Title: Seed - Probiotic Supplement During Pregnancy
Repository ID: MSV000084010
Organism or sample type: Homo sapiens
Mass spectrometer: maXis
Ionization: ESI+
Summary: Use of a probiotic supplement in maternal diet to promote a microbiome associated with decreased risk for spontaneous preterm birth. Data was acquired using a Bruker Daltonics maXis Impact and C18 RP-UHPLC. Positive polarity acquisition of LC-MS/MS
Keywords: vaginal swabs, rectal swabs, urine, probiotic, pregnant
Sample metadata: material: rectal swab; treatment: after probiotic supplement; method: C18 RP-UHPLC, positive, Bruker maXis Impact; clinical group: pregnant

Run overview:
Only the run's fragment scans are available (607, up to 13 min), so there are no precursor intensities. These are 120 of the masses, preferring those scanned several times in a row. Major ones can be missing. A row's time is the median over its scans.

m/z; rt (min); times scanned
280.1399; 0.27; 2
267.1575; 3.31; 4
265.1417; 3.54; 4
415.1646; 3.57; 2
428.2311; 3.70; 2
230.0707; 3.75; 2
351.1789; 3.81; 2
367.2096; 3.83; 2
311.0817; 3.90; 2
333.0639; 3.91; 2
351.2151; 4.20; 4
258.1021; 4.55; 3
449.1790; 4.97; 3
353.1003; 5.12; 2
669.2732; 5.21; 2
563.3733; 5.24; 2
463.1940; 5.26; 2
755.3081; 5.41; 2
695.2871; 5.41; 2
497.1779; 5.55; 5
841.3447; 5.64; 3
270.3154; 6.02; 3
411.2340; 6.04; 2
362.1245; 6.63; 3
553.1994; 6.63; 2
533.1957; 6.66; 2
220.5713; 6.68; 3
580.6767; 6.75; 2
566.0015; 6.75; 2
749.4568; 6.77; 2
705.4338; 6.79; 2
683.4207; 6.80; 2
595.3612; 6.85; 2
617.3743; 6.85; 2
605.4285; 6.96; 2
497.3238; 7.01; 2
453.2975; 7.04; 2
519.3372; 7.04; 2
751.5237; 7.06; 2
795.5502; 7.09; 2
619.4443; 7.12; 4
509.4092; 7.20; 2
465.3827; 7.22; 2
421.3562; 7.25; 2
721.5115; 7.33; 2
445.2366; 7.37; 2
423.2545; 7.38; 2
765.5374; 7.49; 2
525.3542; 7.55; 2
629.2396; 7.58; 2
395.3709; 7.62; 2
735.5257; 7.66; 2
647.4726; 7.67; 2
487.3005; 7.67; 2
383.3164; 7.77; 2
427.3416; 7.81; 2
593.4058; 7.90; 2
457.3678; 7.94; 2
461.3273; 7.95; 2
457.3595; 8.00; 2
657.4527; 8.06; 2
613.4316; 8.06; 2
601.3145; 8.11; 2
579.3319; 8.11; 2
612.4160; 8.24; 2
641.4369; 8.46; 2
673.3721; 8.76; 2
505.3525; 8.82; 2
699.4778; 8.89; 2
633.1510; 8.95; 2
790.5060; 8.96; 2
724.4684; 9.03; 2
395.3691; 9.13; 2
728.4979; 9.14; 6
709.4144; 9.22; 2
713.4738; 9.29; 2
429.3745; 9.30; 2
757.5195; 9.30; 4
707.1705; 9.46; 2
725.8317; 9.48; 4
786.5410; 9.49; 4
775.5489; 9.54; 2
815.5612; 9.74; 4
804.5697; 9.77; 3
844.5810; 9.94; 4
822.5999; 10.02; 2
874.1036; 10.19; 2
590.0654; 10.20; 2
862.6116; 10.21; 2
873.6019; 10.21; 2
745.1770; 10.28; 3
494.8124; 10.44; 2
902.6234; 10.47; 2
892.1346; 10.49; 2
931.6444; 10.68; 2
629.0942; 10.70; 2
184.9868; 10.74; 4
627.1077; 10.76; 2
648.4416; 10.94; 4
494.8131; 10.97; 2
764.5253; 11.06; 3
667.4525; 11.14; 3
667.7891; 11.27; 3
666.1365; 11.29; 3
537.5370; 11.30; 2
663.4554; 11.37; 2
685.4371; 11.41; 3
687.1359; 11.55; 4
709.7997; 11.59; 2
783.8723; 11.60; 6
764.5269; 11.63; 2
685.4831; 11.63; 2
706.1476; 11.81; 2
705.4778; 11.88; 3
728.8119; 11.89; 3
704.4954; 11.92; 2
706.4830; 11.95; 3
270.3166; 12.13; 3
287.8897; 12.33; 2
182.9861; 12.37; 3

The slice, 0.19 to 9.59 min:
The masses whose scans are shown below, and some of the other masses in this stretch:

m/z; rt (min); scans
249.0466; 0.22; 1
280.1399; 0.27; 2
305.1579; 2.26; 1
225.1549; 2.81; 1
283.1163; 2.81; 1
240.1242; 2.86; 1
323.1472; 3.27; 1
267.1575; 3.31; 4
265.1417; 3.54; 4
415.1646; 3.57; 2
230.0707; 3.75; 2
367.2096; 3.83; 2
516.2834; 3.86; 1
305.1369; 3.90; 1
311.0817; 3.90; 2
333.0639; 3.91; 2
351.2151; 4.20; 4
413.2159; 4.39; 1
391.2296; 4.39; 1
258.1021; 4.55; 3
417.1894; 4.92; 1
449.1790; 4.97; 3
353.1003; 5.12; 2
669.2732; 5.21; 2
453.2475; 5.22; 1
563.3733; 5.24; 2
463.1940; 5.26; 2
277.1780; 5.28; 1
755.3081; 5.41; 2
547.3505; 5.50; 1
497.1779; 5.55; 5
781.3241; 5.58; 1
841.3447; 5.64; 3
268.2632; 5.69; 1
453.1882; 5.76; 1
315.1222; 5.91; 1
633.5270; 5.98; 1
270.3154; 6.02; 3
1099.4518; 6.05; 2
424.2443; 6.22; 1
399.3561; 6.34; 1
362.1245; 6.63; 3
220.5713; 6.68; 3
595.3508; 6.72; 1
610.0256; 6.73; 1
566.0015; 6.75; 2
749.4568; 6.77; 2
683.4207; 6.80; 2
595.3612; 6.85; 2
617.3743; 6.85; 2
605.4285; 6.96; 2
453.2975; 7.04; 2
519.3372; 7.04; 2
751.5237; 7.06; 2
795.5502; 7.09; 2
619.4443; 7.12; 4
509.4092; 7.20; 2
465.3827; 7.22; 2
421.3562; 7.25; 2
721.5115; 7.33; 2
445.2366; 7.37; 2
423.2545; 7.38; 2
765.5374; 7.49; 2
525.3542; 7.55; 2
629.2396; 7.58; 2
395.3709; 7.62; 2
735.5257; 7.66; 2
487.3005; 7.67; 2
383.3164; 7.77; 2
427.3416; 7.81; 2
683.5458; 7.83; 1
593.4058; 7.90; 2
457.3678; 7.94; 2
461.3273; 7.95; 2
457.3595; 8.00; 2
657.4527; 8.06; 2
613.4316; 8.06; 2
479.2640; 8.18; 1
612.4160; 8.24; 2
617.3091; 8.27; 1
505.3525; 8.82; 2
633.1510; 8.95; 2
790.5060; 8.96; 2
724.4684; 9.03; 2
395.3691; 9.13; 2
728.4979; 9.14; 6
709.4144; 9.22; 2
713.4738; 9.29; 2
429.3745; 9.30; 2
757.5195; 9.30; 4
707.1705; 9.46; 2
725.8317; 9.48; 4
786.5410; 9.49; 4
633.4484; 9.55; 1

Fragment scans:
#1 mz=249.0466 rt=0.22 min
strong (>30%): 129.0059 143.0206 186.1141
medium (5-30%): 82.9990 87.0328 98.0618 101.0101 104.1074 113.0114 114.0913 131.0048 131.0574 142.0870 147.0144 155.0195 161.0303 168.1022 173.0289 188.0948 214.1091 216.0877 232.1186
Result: Unknown.

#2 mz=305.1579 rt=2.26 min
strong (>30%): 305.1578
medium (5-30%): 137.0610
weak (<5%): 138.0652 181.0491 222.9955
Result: Likely Hexaethylene glycol, OCCOCCOCCOCCOCCOCCO (C12H26O7, [M+Na]+). Another ion of the same compound would help confirm this. (p = 0.79).
Annotated peaks:
305.1578 C12H26NaO7+ (precursor)
137.0610 C8H9O2+

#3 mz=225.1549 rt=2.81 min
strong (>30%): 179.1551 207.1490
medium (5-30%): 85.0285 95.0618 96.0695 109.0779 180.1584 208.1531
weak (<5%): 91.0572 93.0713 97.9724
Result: Unassigned.

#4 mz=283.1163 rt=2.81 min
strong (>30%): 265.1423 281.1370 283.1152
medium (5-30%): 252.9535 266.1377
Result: Ion formula probably C12H20NaO6+. Another ion of the same compound would help confirm this.

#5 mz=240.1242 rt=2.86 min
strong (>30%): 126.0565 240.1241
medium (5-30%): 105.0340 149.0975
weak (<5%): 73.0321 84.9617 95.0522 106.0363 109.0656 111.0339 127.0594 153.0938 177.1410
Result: Ion C12H18NO4+, likely [M+H]+ of C12H17NO4; structure open. (p = 0.74).
Annotated peaks:
240.1241 C12H18NO4+ (precursor)
149.0975 C10H13O+ (C2H5NO3 lost)
126.0565 C6H8NO2+ (C6H10O2 lost)
105.0340 C7H5O+ (C5H13NO3 lost)

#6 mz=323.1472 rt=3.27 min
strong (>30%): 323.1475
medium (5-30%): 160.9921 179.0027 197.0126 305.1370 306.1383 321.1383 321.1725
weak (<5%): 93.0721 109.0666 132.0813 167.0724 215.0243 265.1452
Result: Losses from the precursor: H2O to 305.1370. By mass alone: 109.0666 C7H9O+.

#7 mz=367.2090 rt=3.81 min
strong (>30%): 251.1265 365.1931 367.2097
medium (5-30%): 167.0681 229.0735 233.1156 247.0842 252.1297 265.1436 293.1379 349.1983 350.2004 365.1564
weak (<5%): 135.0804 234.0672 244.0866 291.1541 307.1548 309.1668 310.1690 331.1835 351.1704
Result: Ion formula probably C18H32NaO6+. (p = 0.51).
Annotated peaks:
367.2097 C18H32NaO6+ (precursor)
349.1983 C18H30NaO5+ (H2O lost)
307.1548 C15H24NaO5+ (C3H8O lost)
293.1379 C14H22NaO5+ (C4H10O lost)
291.1541 C15H24NaO4+ (C3H8O2 lost)
251.1265 C12H20NaO4+ (C6H12O2 lost)
233.1156 C12H18NaO3+ (C6H14O3 lost)
167.0681 C7H12NaO3+
135.0804 C9H11O+

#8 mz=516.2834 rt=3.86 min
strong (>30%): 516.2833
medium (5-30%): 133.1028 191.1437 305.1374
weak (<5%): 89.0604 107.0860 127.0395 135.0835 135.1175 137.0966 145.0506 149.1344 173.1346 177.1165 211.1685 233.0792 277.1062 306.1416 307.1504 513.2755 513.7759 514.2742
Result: By mass alone: 149.1344 C11H17+, 89.0604 C4H9O2+.

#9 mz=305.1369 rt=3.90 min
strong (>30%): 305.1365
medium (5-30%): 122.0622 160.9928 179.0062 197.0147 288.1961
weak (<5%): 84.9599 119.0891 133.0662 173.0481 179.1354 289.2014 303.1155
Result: Ion formula probably C15H22NaO5+. This scan alone may not settle the call.

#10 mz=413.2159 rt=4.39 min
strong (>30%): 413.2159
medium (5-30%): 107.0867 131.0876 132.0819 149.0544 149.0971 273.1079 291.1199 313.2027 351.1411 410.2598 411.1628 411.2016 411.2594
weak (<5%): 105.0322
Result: Ion formula probably C19H34NaO8+. Another ion of the same compound would help confirm this.

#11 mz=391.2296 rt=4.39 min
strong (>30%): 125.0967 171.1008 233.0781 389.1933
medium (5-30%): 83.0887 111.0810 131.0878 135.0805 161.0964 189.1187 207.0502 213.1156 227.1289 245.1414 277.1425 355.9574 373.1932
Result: Ion formula probably C19H35O8+. This scan alone may not settle the call.

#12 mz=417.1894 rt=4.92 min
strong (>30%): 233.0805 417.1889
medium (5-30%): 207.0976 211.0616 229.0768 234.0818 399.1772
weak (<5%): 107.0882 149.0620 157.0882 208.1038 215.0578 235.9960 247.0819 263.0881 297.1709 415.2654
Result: Ion C21H30NaO7+, likely [M+Na]+ of C21H30O7; structure open. (p = 0.90).
Annotated peaks:
417.1889 C21H30NaO7+ (precursor)
399.1772 C21H28NaO6+ (H2O lost)
263.0881 C12H16NaO5+ (C9H14O2 lost)
215.0578 C9H11O6+
211.0616 C10H11O5+
207.0976 C10H16NaO3+

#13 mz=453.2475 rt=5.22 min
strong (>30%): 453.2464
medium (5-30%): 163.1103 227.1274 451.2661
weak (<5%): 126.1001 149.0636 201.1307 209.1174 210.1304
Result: Ion formula probably C23H34N4NaO4+. Another ion of the same compound would help confirm this. (p = 0.70).
Annotated peaks:
453.2464 C23H34N4NaO4+ (precursor)
210.1304 C15H16N+
201.1307 C6H18N4NaO2+
126.1001 C4H13N3Na+

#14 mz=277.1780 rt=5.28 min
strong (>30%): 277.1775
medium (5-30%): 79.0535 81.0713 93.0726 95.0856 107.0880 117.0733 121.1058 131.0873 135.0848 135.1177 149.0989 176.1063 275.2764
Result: Ion formula probably C15H26NaO3+. This scan alone may not settle the call.

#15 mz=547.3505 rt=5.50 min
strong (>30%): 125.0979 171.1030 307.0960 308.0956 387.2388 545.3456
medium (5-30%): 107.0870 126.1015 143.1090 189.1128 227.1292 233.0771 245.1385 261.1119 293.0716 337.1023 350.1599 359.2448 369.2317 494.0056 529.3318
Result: By mass alone: 125.0979 C8H13O+, 107.0870 C8H11+.

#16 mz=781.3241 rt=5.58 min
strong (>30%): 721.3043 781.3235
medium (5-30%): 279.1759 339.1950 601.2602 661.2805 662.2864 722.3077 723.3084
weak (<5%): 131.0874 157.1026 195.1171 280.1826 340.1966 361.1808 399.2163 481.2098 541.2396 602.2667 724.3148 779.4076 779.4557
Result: Ion C36H54NaO17+, likely [M+Na]+ of C36H54O17; structure open. This scan alone may not settle the call. (p = 0.77).
Annotated peaks:
781.3235 C36H54NaO17+ (precursor)
721.3043 C34H50NaO15+ (C2H4O2 lost)
601.2602 C30H42NaO11+ (C6H12O6 lost)
279.1759 C20H23O+
131.0874 C10H11+

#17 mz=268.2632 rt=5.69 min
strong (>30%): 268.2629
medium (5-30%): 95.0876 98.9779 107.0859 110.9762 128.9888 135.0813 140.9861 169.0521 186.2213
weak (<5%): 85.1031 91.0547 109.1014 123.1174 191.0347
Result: Ion formula probably C17H34NO+.

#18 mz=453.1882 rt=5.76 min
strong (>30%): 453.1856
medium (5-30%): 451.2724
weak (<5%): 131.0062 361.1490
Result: Composition C24H30NaO7+; not identified further. Another ion of the same compound would help confirm this.

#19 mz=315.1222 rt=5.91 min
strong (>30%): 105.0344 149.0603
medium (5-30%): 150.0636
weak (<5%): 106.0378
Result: Likely Diethylene glycol dibenzoate, O=C(OCCOCCOC(=O)c1ccccc1)c1ccccc1 (C18H18O5, [M+H]+). This scan alone may not settle the call. (p = 0.83).
Chance of each structure for C18H18O5 [M+H]+:
Diethylene glycol dibenzoate, O=C(OCCOCCOC(=O)c1ccccc1)c1ccccc1: 83%
other: 17%
Annotated peaks:
149.0603 C9H9O2+ (piece *CCOC(=O)c1ccccc1)
105.0344 C7H5O+ benzoyl

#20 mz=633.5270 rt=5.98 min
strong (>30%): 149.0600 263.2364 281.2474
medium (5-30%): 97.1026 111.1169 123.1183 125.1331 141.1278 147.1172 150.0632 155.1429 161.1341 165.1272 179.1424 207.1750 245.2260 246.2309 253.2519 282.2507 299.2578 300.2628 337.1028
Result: Ion formula probably C36H73O8+. This scan alone may not settle the call. (p = 0.84).
Annotated peaks:
299.2578 C18H35O3+
281.2474 C18H33O2+
263.2364 C18H31O+
253.2519 C17H33O+
245.2260 C18H29+
207.1750 C14H23O+
179.1424 C12H19O+
165.1272 C11H17O+
161.1341 C12H17+
155.1429 C10H19O+
149.0600 C9H9O2+
147.1172 C11H15+
141.1278 C9H17O+
125.1331 C9H17+
123.1183 C9H15+
111.1169 C8H15+
97.1026 C7H13+

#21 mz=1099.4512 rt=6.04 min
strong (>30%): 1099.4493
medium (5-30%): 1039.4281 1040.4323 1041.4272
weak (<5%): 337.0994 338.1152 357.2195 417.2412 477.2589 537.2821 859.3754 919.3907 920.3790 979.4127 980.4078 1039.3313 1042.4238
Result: Losses from the precursor: C2H4O2 to 1039.4281, C6H12O6 to 919.3907.

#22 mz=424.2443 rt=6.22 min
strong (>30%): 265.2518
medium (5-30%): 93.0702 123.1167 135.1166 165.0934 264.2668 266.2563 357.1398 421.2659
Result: Formula candidates: C21H34N3O6+ 0.14.

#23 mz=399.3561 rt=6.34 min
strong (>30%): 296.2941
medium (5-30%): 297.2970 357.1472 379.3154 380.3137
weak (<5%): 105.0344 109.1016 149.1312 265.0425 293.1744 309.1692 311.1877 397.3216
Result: [M+H]+ of C23H46N2O3; probably pendecamaine, CCCCCCCCCCCCCCCC(=O)NCCC[N+](C)(C)CC(=O)[O-] or a near isomer. (p = 0.79). Likely class: Carboxylic acids and derivatives.
Annotated peaks:
296.2941 C19H38NO+ (C4H9NO2 lost)
109.1016 C8H13+

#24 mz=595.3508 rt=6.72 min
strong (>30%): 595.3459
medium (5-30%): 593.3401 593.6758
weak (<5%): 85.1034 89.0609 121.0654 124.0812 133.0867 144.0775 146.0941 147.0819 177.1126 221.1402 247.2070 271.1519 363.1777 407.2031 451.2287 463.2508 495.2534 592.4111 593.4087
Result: By mass alone: 89.0609 C4H9O2+.

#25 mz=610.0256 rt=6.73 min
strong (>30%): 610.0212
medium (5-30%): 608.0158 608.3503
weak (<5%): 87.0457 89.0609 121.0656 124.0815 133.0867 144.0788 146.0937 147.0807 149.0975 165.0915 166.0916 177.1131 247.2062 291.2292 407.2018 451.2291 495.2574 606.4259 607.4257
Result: By mass alone: 89.0609 C4H9O2+, 87.0457 C4H7O2+.

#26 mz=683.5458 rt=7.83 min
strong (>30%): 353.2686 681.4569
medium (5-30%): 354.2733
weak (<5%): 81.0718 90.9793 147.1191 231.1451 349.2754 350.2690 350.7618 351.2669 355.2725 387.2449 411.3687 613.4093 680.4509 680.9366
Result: Composition C38H76NaO8+; not identified further.

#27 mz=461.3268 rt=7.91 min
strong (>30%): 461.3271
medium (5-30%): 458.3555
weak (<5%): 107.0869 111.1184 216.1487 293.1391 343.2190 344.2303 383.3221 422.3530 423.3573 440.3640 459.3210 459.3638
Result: By mass alone: 111.1184 C8H15+, 107.0869 C8H11+.

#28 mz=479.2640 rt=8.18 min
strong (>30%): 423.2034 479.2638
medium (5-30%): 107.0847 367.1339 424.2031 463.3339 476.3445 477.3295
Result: Ion C24H40NaO8+, likely [M+Na]+ of C24H40O8; structure open. This scan alone may not settle the call. (p = 0.72).
Chance of each structure for C24H40O8 [M+Na]+:
CC(C)(C)OC(=O)CCOCCOCCOCCOCCOCCOCc1ccccc1: 34%
other: 66%
Annotated peaks:
479.2638 C24H40NaO8+ (precursor)
423.2034 C20H32NaO8+ (C4H8 lost)
367.1339 C16H24NaO8+ (C8H16 lost)

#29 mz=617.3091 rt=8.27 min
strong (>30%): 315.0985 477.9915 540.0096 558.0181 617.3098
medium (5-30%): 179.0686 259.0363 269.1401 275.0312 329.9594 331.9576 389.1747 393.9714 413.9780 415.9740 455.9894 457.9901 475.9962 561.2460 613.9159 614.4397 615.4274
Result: Ion formula probably C28H51NaO11P+. Much of the strong signal is not assigned to this ion.

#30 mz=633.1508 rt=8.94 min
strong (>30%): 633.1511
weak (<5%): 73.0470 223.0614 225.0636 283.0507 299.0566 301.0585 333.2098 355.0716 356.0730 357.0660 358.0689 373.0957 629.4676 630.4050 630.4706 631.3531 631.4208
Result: Reads as siloxane background ion. This scan alone may not settle the call. (p = 0.93)

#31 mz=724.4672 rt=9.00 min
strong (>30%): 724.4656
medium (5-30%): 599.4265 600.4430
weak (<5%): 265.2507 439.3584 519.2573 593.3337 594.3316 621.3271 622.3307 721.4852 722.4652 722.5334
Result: Formula candidates: C39H66NO11+ 0.15.

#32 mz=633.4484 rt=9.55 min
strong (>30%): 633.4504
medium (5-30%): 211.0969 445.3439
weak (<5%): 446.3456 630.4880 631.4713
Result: Ion C39H62NaO5+, likely [M+Na]+ of C39H62O5; structure open. (p = 0.83) Likely class: Prenol lipids. Another ion of the same compound would help confirm this.

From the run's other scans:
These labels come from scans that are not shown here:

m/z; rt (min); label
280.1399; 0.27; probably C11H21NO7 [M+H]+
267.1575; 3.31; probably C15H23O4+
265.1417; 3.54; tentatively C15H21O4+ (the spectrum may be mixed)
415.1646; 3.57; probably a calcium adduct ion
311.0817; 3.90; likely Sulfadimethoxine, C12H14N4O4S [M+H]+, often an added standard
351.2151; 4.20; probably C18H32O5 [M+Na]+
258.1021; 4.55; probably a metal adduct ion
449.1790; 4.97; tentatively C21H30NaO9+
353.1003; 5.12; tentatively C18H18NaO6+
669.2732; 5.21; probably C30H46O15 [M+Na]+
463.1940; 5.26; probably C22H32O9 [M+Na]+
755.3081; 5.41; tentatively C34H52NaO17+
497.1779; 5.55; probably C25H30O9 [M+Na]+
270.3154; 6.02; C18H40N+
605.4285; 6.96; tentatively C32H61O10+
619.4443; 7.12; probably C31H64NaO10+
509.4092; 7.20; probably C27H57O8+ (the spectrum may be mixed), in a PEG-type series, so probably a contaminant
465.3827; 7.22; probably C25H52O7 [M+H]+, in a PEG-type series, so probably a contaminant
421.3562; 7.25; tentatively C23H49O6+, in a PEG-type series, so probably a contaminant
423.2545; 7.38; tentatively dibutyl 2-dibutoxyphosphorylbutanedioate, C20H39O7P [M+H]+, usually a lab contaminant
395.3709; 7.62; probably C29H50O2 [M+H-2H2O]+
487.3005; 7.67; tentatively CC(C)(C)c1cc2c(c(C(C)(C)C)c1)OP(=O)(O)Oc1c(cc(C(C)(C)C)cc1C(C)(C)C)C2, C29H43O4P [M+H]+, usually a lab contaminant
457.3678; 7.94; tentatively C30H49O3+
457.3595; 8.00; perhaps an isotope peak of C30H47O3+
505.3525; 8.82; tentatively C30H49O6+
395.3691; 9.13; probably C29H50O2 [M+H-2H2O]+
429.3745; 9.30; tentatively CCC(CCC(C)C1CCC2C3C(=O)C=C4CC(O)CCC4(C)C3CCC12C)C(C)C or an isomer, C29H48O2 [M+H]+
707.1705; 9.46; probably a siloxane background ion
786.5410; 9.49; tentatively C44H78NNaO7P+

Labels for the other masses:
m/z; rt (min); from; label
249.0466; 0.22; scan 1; unknown
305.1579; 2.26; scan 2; likely Hexaethylene glycol, C12H26O7 [M+Na]+, usually a lab contaminant
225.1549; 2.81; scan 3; unknown
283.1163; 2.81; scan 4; tentatively C12H20NaO6+
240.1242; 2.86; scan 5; probably C12H17NO4 [M+H]+
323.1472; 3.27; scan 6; unknown
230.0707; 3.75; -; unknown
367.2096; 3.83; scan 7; tentatively C18H32NaO6+
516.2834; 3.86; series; probably a PEG-type polymer or detergent, in a series 44.026 Da apart in neutral mass
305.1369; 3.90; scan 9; tentatively C15H22NaO5+
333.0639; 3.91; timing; probably [M+Na]+ of the molecule that gives 311.0817 (likely Sulfadimethoxine), often an added standard
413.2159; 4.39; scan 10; tentatively C19H34NaO8+
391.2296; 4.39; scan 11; tentatively C19H35O8+
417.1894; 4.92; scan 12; probably C21H30O7 [M+Na]+
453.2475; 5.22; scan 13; tentatively C23H34N4NaO4+
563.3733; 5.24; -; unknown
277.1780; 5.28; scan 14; tentatively C15H26NaO3+
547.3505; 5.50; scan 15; unknown
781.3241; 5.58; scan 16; probably C36H54O17 [M+Na]+
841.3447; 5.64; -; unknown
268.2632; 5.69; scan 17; tentatively C17H34NO+
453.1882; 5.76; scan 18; probably C24H30NaO7+
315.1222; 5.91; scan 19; likely Diethylene glycol dibenzoate, C18H18O5 [M+H]+, usually a lab contaminant
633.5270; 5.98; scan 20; tentatively C36H73O8+
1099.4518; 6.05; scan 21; unknown
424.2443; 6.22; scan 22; unknown
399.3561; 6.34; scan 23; likely pendecamaine or an isomer, C23H46N2O3 [M+H]+, usually a lab contaminant
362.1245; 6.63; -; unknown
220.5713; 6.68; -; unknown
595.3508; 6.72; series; probably a PEG-type polymer or detergent, in a series 44.026 Da apart in neutral mass
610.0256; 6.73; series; probably a PEG-type polymer or detergent, in a series 44.026 Da apart in neutral mass
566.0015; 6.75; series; probably a PEG-type polymer or detergent, in a series 44.026 Da apart in neutral mass
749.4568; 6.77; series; probably a PEG-type polymer or detergent, in a series 44.026 Da apart in neutral mass
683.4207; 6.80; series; probably a PEG-type polymer or detergent, in a series 44.026 Da apart in neutral mass
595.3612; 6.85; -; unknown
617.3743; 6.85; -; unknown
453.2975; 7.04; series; probably a PEG-type polymer or detergent, in a series 44.026 Da apart in neutral mass
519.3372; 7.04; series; probably a PEG-type polymer or detergent, in a series 44.026 Da apart in neutral mass
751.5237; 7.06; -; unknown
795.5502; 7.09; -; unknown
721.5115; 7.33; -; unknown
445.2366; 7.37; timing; probably [M+Na]+ of the molecule that gives 423.2545 (tentatively dibutyl 2-dibutoxyphosphorylbutanedioate), usually a lab contaminant
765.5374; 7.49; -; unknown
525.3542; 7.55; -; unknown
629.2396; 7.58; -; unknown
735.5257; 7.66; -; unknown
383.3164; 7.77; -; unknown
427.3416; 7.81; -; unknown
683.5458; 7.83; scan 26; probably C38H76NaO8+
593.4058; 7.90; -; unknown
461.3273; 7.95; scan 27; unknown
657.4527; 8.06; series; probably a PEG-type polymer or detergent, in a series 44.026 Da apart in neutral mass
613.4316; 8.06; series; probably a PEG-type polymer or detergent, in a series 44.026 Da apart in neutral mass
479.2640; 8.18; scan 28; probably C24H40O8 [M+Na]+
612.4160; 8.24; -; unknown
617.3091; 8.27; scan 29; tentatively C28H51NaO11P+ (the spectrum may be mixed)
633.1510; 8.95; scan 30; probably a siloxane background ion
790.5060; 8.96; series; probably a PEG-type polymer or detergent, in a series 44.026 Da apart in neutral mass
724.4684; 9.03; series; probably a PEG-type polymer or detergent, in a series 44.026 Da apart in neutral mass
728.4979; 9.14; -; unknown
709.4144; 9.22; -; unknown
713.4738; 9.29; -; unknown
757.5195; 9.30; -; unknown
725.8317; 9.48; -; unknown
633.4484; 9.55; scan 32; probably C39H62O5 [M+Na]+

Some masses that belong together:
- At 3.90 min, 2 masses probably come from one molecule, likely Sulfadimethoxine (C12H14N4O4S), often an added standard: 311.0817 [M+H]+ and 333.0639 [M+Na]+.
- At 7.38 min, 2 masses probably come from one molecule, tentatively dibutyl 2-dibutoxyphosphorylbutanedioate (C20H39O7P), usually a lab contaminant: 423.2545 [M+H]+ and 445.2366 [M+Na]+.